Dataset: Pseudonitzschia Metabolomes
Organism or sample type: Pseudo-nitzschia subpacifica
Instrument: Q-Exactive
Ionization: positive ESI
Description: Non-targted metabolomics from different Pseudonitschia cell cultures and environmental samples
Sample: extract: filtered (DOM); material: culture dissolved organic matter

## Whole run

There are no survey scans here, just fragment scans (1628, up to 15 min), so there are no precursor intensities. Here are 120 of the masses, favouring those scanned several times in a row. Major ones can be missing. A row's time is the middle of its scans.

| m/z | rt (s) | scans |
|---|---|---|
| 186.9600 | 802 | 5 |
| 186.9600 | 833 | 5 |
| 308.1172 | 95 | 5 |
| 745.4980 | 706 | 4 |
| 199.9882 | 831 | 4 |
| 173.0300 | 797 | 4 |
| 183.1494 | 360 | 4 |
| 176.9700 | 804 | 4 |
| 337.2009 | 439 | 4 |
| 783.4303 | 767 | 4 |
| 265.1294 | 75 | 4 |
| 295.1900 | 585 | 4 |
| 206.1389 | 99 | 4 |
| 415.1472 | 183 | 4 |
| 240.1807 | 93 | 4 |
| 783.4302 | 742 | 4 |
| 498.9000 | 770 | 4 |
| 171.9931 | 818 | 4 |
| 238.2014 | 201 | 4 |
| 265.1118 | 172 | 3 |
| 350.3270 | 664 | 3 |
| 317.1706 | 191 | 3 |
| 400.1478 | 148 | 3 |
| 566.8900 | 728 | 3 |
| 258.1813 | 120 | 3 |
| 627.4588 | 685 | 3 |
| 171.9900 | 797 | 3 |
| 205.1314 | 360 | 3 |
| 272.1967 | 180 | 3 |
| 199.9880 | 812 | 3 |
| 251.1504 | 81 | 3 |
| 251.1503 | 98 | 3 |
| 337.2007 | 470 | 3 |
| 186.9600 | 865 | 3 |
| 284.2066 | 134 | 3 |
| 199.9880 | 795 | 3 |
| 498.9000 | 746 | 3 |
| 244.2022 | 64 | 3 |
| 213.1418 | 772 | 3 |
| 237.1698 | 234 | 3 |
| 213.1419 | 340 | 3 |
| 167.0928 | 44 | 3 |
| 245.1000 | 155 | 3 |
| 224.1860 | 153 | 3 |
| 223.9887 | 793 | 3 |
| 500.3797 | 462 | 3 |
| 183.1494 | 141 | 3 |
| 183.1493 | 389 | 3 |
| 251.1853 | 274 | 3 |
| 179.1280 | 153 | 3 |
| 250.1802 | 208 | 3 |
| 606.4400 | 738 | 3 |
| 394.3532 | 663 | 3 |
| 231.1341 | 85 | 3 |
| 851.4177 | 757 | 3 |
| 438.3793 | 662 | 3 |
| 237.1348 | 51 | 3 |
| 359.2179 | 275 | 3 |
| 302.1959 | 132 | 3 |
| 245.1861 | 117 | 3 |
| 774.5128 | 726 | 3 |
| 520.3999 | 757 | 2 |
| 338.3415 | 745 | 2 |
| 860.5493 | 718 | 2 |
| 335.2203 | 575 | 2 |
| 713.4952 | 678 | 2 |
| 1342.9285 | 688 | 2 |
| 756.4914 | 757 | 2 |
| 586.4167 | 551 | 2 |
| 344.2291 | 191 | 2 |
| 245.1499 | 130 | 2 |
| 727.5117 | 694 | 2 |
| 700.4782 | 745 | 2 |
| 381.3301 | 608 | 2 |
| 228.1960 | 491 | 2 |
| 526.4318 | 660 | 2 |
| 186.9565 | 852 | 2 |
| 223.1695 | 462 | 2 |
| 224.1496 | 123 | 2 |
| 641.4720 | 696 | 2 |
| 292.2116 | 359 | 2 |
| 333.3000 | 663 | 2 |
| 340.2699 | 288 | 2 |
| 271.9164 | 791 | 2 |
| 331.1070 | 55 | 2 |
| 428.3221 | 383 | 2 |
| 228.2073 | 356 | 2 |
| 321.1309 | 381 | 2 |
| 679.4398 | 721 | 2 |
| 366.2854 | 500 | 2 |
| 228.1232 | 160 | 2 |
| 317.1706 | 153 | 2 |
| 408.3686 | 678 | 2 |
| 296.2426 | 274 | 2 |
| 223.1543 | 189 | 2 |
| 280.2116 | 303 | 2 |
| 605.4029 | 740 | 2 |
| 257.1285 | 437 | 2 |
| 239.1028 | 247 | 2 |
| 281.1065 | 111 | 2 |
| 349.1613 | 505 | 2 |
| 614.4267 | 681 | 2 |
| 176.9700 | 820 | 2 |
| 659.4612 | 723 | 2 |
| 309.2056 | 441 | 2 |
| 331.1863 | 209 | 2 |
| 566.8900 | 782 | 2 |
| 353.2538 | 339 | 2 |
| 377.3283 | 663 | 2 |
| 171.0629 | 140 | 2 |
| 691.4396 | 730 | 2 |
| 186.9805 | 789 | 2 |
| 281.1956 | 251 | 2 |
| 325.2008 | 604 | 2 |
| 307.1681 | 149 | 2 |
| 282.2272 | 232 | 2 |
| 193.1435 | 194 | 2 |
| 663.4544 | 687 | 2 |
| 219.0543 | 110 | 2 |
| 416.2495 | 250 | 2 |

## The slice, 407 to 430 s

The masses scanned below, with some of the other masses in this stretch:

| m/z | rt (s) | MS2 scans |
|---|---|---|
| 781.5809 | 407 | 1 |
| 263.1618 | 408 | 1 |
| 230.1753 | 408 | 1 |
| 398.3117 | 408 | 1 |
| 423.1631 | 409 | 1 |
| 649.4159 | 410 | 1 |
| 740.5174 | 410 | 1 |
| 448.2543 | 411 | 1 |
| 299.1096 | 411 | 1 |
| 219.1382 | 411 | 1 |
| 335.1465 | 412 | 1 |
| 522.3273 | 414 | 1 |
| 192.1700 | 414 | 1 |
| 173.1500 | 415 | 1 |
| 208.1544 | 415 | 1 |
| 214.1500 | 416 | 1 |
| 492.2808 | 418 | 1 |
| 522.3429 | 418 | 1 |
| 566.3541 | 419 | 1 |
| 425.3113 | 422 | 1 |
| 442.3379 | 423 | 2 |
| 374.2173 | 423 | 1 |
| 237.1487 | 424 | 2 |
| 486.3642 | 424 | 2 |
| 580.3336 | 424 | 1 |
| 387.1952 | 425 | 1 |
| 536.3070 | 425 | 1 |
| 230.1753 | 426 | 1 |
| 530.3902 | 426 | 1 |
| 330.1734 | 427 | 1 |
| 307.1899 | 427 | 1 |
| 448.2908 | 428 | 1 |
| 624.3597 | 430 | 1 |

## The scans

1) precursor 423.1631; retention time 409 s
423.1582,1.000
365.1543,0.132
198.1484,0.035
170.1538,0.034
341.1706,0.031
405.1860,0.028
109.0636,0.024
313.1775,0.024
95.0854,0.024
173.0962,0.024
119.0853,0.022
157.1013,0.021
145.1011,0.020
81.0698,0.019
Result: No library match. No confident formula. Small ions: 170.1538 C10H20NO+, 157.1013 C12H13+, 145.1011 C11H13+, 119.0853 C9H11+, 95.0854 C7H11+, 81.0698 C6H9+.

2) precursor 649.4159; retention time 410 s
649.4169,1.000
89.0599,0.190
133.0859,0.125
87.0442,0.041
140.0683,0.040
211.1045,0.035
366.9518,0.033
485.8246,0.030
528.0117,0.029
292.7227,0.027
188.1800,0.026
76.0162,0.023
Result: Tentative composition C32H58N4NaO8+. Another ion of the same compound would help confirm this.
Fragment ions:
  76.0162 C3H3NNa+
  87.0442 C4H7O2+
  140.0683 C5H11NNaO2+
  211.1045 C5H15N4O5+
  649.4169 C32H58N4NaO8+ (precursor)

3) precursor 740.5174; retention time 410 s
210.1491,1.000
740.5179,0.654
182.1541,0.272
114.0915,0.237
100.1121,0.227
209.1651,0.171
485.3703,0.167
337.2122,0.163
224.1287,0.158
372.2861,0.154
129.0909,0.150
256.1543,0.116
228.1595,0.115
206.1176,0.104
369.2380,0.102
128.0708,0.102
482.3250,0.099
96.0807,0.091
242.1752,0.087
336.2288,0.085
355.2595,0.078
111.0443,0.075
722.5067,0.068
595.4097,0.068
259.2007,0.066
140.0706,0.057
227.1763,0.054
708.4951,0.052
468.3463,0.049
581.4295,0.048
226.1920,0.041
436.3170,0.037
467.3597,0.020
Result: [M+H]+ of C38H69N5O9; a weak lead is COC(=O)CCCCCNC(=O)CCCCCNC(=O)CCCCCNC(=O)CCCCCNC(=O)CCCCCNC(=O)CCCCC(=O)OC or something close to it.
Chance of each structure for C38H69N5O9 [M+H]+:
  COC(=O)CCCCCNC(=O)CCCCCNC(=O)CCCCCNC(=O)CCCCCNC(=O)CCCCCNC(=O)CCCCC(=O)OC 0.27
  something else 0.73
Fragment ions:
  96.0807 C6H10N+
  100.1121 C6H14N+
  111.0443 C6H7O2+
  114.0915 C6H12NO+
  128.0708 C6H10NO2+
  129.0909 C7H13O2+
  140.0706 C7H10NO2+
  182.1541 C11H20NO+
  206.1176 C12H16NO2+
  209.1651 C12H21N2O+
  210.1491 C12H20NO2+
  224.1287 C12H18NO3+
  226.1920 C12H24N3O+
  227.1763 C12H23N2O2+
  228.1595 C12H22NO3+
  242.1752 C13H24NO3+
  256.1543 C13H22NO4+
  336.2288 C18H30N3O3+
  337.2122 C18H29N2O4+
  355.2595 C19H35N2O4+
  369.2380 C19H33N2O5+
  372.2861 C19H38N3O4+
  485.3703 C25H49N4O5+
  595.4097 C36H55N2O5+
  722.5067 C38H68N5O8+
  740.5179 C38H70N5O9+ (precursor)

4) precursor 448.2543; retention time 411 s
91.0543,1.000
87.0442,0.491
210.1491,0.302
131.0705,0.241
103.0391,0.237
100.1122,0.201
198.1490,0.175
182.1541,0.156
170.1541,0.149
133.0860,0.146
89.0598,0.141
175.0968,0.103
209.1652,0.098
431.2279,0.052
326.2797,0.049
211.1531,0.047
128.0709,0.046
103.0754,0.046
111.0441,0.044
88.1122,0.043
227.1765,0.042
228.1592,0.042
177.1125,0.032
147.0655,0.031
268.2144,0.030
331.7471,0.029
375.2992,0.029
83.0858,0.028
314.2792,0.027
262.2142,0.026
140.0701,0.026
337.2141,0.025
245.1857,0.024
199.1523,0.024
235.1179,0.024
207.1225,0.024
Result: Tentative composition C21H38NO9+.
Fragment ions:
  87.0442 C4H7O2+
  89.0598 C4H9O2+
  91.0543 C7H7+
  103.0391 C4H7O3+
  103.0754 C5H11O2+
  111.0441 C6H7O2+
  131.0705 C6H11O3+
  133.0860 C6H13O3+
  170.1541 C10H20NO+
  175.0968 C8H15O4+
  182.1541 C11H20NO+
  198.1490 C11H20NO2+
  210.1491 C12H20NO2+
  228.1592 C12H22NO3+
  431.2279 C21H35O9+

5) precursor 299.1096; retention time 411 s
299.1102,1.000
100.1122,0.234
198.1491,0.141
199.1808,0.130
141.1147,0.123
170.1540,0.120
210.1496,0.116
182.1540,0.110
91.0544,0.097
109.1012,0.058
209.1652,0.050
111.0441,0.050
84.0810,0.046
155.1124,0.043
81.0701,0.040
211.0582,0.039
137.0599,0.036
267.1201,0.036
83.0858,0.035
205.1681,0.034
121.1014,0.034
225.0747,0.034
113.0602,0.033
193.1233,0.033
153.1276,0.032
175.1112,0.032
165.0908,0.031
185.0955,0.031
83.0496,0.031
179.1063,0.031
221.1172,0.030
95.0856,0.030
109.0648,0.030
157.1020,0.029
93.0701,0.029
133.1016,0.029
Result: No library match. No confident formula. Small ions: 137.0599 C8H9O2+, 133.1016 C10H13+, 121.1014 C9H13+, 113.0602 C6H9O2+, 111.0441 C6H7O2+, 109.1012 C8H13+, 109.0648 C7H9O+, 95.0856 C7H11+, 93.0701 C7H9+, 91.0544 C7H7+, 84.0810 C5H10N+, 83.0858 C6H11+, 83.0496 C5H7O+, 81.0701 C6H9+. Possible markers: 91.0544 (benzyl or tropylium), 84.0810 (lysine or pipecolate immonium).

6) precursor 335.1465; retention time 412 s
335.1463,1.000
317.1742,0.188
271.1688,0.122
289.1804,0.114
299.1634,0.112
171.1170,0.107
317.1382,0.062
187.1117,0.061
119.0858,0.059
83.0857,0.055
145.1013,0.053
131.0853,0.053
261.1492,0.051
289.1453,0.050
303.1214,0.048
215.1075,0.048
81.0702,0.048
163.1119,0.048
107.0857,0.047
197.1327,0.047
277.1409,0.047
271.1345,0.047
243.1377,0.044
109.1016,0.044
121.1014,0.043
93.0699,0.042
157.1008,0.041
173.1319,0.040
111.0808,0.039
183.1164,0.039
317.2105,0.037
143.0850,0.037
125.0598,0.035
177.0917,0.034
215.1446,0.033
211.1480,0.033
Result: Tentative composition C16H24NaO6+.
Fragment ions:
  81.0702 C6H9+
  83.0857 C6H11+
  93.0699 C7H9+
  107.0857 C8H11+
  109.1016 C8H13+
  111.0808 C7H11O+
  119.0858 C9H11+
  121.1014 C9H13+
  125.0598 C7H9O2+
  131.0853 C10H11+
  143.0850 C11H11+
  145.1013 C11H13+
  157.1008 C12H13+
  163.1119 C11H15O+
  171.1170 C13H15+
  173.1319 C13H17+
  177.0917 C11H13O2+
  183.1164 C14H15+
  187.1117 C13H15O+
  197.1327 C15H17+
  215.1075 C14H15O2+
  243.1377 C16H19O2+
  261.1492 C16H21O3+
  277.1409 C14H22NaO4+
  303.1214 C15H20NaO5+
  335.1463 C16H24NaO6+ (precursor)

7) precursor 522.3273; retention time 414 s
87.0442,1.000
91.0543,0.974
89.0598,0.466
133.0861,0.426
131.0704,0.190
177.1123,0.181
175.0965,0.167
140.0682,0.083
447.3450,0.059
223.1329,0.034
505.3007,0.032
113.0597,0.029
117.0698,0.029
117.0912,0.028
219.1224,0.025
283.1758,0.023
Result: [M+NH4]+ of C25H44O10, probably OCCOCCOCCOCCOCCOCCOCCOCCOCCOCc1ccccc1.
Chance of each structure for C25H44O10 [M+NH4]+:
  OCCOCCOCCOCCOCCOCCOCCOCCOCCOCc1ccccc1 0.74
  something else 0.26
Fragment ions:
  87.0442 C4H7O2+
  89.0598 C4H9O2+ (*CCOCCO)
  91.0543 C7H7+ benzyl/tropylium
  131.0704 C6H11O3+
  133.0861 C6H13O3+ (*CCOCCOCCO)
  175.0965 C8H15O4+
  177.1123 C8H17O4+ (*CCOCCOCCOCCO)

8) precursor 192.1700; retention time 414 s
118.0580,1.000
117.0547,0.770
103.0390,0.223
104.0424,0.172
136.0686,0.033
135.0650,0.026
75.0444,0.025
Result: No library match. No confident formula.

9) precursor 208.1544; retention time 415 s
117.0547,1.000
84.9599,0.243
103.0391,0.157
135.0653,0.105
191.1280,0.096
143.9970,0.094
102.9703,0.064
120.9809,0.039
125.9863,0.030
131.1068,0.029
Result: Ion C9H22NO4+, likely [M+NH4]+ of C9H18O4; structure open. Some main peaks are unassigned, so the spectrum may be mixed.

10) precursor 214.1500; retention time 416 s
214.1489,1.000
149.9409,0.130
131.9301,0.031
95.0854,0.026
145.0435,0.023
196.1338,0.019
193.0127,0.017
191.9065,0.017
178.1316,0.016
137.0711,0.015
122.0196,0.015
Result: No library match. No confident formula.

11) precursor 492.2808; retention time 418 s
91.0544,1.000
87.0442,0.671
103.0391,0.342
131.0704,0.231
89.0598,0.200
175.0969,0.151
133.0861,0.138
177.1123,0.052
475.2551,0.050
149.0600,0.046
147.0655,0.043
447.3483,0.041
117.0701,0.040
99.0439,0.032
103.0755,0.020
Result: Ion C23H42NO10+, likely [M+NH4]+ of C23H38O10; structure open.
Chance of each structure for C23H38O10 [M+NH4]+:
  O=C(O)COCCOCCOCCOCCOCCOCCOCCOCc1ccccc1 0.18
  O=C(COCCOCCOCCOCCOCCOCCOCCO)OCc1ccccc1 (in silico) 0.15
  something else 0.67
Fragment ions:
  87.0442 C4H7O2+
  89.0598 C4H9O2+
  91.0544 C7H7+
  103.0391 C4H7O3+
  131.0704 C6H11O3+
  133.0861 C6H13O3+
  147.0655 C6H11O4+
  149.0600 C9H9O2+
  175.0969 C8H15O4+
  177.1123 C8H17O4+
  475.2551 C23H39O10+

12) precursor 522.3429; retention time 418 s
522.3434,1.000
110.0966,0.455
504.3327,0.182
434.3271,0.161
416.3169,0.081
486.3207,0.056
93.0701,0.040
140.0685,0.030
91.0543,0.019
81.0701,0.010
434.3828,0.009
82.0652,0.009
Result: The ion is C29H48NO7+.
Fragment ions:
  91.0543 C7H7+
  93.0701 C7H9+
  110.0966 C7H12N+
  416.3169 C26H42NO3+
  434.3271 C26H44NO4+
  486.3207 C29H44NO5+
  504.3327 C29H46NO6+
  522.3434 C29H48NO7+ (precursor)

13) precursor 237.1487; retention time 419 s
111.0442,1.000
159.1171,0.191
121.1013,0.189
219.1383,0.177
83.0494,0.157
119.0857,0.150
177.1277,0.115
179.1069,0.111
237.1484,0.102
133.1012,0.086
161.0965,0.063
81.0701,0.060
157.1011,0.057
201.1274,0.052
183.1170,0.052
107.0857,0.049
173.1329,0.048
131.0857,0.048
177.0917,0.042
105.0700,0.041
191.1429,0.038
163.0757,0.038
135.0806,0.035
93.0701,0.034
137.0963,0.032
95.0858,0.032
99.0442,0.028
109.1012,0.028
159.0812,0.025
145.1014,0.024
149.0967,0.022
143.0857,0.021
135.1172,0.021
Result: Ion C14H21O3+, likely [M+H]+ of C14H20O3; structure open.
Fragment ions:
  81.0701 C6H9+
  83.0494 C5H7O+
  105.0700 C8H9+
  107.0857 C8H11+
  111.0442 C6H7O2+
  119.0857 C9H11+
  121.1013 C9H13+
  131.0857 C10H11+
  133.1012 C10H13+
  157.1011 C12H13+
  159.1171 C12H15+
  161.0965 C11H13O+
  173.1329 C13H17+
  177.0917 C11H13O2+
  177.1277 C12H17O+
  179.1069 C11H15O2+
  183.1170 C14H15+
  201.1274 C14H17O+
  219.1383 C14H19O2+
  237.1484 C14H21O3+ (precursor)

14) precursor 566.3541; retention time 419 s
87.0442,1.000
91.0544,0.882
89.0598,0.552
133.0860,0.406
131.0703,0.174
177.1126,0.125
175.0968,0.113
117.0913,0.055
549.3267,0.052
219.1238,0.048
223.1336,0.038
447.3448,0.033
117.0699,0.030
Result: [M+NH4]+ of C27H48O11, probably OCCOCCOCCOCCOCCOCCOCCOCCOCCOCCOCc1ccccc1.
Chance of each structure for C27H48O11 [M+NH4]+:
  OCCOCCOCCOCCOCCOCCOCCOCCOCCOCCOCc1ccccc1 0.74
  something else 0.26
Fragment ions:
  87.0442 C4H7O2+
  89.0598 C4H9O2+ (*CCOCCO)
  91.0544 C7H7+ benzyl/tropylium
  117.0913 C6H13O2+
  131.0703 C6H11O3+
  133.0860 C6H13O3+ (*CCOCCOCCO)
  175.0968 C8H15O4+
  177.1126 C8H17O4+ (*CCOCCOCCOCCO)
  219.1238 C10H19O5+
  549.3267 C27H49O11+

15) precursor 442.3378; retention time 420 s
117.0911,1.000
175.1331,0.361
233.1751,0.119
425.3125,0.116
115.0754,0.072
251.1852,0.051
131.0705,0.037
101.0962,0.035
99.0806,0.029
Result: [M+NH4]+ of C21H44O8, probably PPG (7), CC(O)COC(C)COC(C)COC(C)COC(C)COC(C)COC(C)CO. Likely class: Organooxygen compounds.
Chance of each structure for C21H44O8 [M+NH4]+:
  PPG (7), CC(O)COC(C)COC(C)COC(C)COC(C)COC(C)COC(C)CO 0.76
  CC(O)COCC(C)OCC(C)OCC(C)OCC(C)OCC(C)OCC(C)O 0.04
  something else 0.20
Fragment ions:
  115.0754 C6H11O2+
  117.0911 C6H13O2+
  175.1331 C9H19O3+
  233.1751 C12H25O4+
  251.1852 C12H27O5+
  425.3125 C21H45O8+

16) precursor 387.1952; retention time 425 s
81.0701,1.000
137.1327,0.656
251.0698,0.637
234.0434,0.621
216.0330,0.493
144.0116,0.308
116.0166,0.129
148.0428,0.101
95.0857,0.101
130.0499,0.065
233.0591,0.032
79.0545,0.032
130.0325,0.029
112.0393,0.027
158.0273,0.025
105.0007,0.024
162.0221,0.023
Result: Ion C18H31N2O5S+, likely [M+H]+ of C18H30N2O5S; structure open. Likely class: Carboxylic acids and derivatives.
Fragment ions:
  81.0701 C6H9+
  95.0857 C7H11+
  116.0166 C4H6NOS+
  130.0499 C5H8NO3+
  137.1327 C10H17+
  144.0116 C5H6NO2S+
  148.0428 C5H10NO2S+
  216.0330 C8H10NO4S+
  234.0434 C8H12NO5S+
  251.0698 C8H15N2O5S+

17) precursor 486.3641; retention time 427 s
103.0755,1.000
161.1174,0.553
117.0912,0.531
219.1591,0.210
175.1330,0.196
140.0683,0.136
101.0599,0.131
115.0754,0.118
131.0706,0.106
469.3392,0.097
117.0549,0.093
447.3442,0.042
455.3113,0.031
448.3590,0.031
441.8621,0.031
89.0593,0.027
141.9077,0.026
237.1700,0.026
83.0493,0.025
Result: Ion C23H52NO9+, likely [M+NH4]+ of C23H48O9; structure open.
Fragment ions:
  101.0599 C5H9O2+
  103.0755 C5H11O2+
  115.0754 C6H11O2+
  117.0549 C5H9O3+
  117.0912 C6H13O2+
  131.0706 C6H11O3+
  161.1174 C8H17O3+
  175.1330 C9H19O3+
  219.1591 C11H23O4+
  469.3392 C23H49O9+

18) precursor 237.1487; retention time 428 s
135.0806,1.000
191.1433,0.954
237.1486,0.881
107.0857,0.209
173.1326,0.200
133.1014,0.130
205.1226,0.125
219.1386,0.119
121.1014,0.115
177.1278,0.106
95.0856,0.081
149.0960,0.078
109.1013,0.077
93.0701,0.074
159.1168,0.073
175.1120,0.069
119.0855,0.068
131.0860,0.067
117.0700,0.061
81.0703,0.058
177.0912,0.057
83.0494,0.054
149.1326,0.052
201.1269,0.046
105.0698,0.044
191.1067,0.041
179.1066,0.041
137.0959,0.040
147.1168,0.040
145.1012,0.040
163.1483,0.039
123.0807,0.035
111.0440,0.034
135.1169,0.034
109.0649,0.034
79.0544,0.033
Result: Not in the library, but it fragments like Terrecyclic Acid (C=C1C(=O)CC2C3CCC(C(=O)O)C12CC3(C)C) offset by -12.0000 = -C. That gives C14H20O3 ([M+H]+). The scaffold is a hypothesis.
Fragment ions:
  81.0703 C6H9+
  93.0701 C7H9+
  95.0856 C7H11+
  105.0698 C8H9+
  107.0857 C8H11+
  109.0649 C7H9O+
  109.1013 C8H13+
  119.0855 C9H11+
  121.1014 C9H13+
  123.0807 C8H11O+
  131.0860 C10H11+
  133.1014 C10H13+
  135.0806 C9H11O+
  135.1169 C10H15+
  145.1012 C11H13+
  147.1168 C11H15+
  149.0960 C10H13O+
  149.1326 C11H17+
  159.1168 C12H15+
  163.1483 C12H19+
  173.1326 C13H17+
  175.1120 C12H15O+
  177.0912 C11H13O2+
  177.1278 C12H17O+
  191.1433 C13H19O+
  201.1269 C14H17O+
  219.1386 C14H19O2+
  237.1486 C14H21O3+ (precursor)

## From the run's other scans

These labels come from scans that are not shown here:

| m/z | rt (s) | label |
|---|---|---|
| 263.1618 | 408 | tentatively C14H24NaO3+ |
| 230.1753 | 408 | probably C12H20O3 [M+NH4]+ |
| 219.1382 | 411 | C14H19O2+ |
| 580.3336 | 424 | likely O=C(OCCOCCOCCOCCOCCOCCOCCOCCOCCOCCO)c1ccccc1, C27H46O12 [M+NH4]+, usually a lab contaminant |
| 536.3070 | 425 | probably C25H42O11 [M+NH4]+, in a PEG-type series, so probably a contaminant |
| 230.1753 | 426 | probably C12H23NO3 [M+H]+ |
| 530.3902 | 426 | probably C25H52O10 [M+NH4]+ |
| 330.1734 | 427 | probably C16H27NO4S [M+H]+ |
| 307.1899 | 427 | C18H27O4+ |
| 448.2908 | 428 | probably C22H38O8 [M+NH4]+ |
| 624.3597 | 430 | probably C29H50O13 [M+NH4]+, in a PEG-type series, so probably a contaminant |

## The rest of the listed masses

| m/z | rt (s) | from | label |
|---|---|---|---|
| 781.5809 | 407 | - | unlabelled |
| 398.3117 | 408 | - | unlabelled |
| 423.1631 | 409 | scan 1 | unlabelled |
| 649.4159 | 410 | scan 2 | tentatively C32H58N4NaO8+ |
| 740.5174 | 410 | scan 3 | tentatively COC(=O)CCCCCNC(=O)CCCCCNC(=O)CCCCCNC(=O)CCCCCNC(=O)CCCCCNC(=O)CCCCC(=O)OC or an isomer, C38H69N5O9 [M+H]+, usually a lab contaminant |
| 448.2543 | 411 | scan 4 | tentatively C21H38NO9+, in a PEG-type series, so probably a contaminant |
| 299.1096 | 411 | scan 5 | unlabelled |
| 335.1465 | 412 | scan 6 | tentatively C16H24NaO6+ |
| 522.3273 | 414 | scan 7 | likely OCCOCCOCCOCCOCCOCCOCCOCCOCCOCc1ccccc1, C25H44O10 [M+NH4]+, usually a lab contaminant |
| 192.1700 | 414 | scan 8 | unlabelled |
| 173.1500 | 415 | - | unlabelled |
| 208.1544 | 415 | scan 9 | probably C9H18O4 [M+NH4]+ (the spectrum may be mixed) |
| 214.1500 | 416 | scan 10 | unlabelled |
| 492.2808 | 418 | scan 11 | probably C23H38O10 [M+NH4]+, in a PEG-type series, so probably a contaminant |
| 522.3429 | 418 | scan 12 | C29H48NO7+ |
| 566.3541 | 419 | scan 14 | likely OCCOCCOCCOCCOCCOCCOCCOCCOCCOCCOCc1ccccc1, C27H48O11 [M+NH4]+, usually a lab contaminant |
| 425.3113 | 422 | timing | probably [M+H]+ of the molecule that gives 442.3379 (likely PPG (7)), usually a lab contaminant |
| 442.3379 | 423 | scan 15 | likely PPG (7), C21H44O8 [M+NH4]+, usually a lab contaminant |
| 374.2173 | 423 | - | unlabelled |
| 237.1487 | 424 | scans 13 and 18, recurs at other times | probably C14H20O3 [M+H]+ (perhaps background, or a peak's tail) |
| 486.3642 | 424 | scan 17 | probably C23H48O9 [M+NH4]+ |
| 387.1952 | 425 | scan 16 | probably C18H30N2O5S [M+H]+ |

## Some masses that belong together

- At 423 s, 2 masses probably come from one molecule, likely PPG (7) (C21H44O8), usually a lab contaminant: 442.3379 [M+NH4]+ and 425.3113 [M+H]+.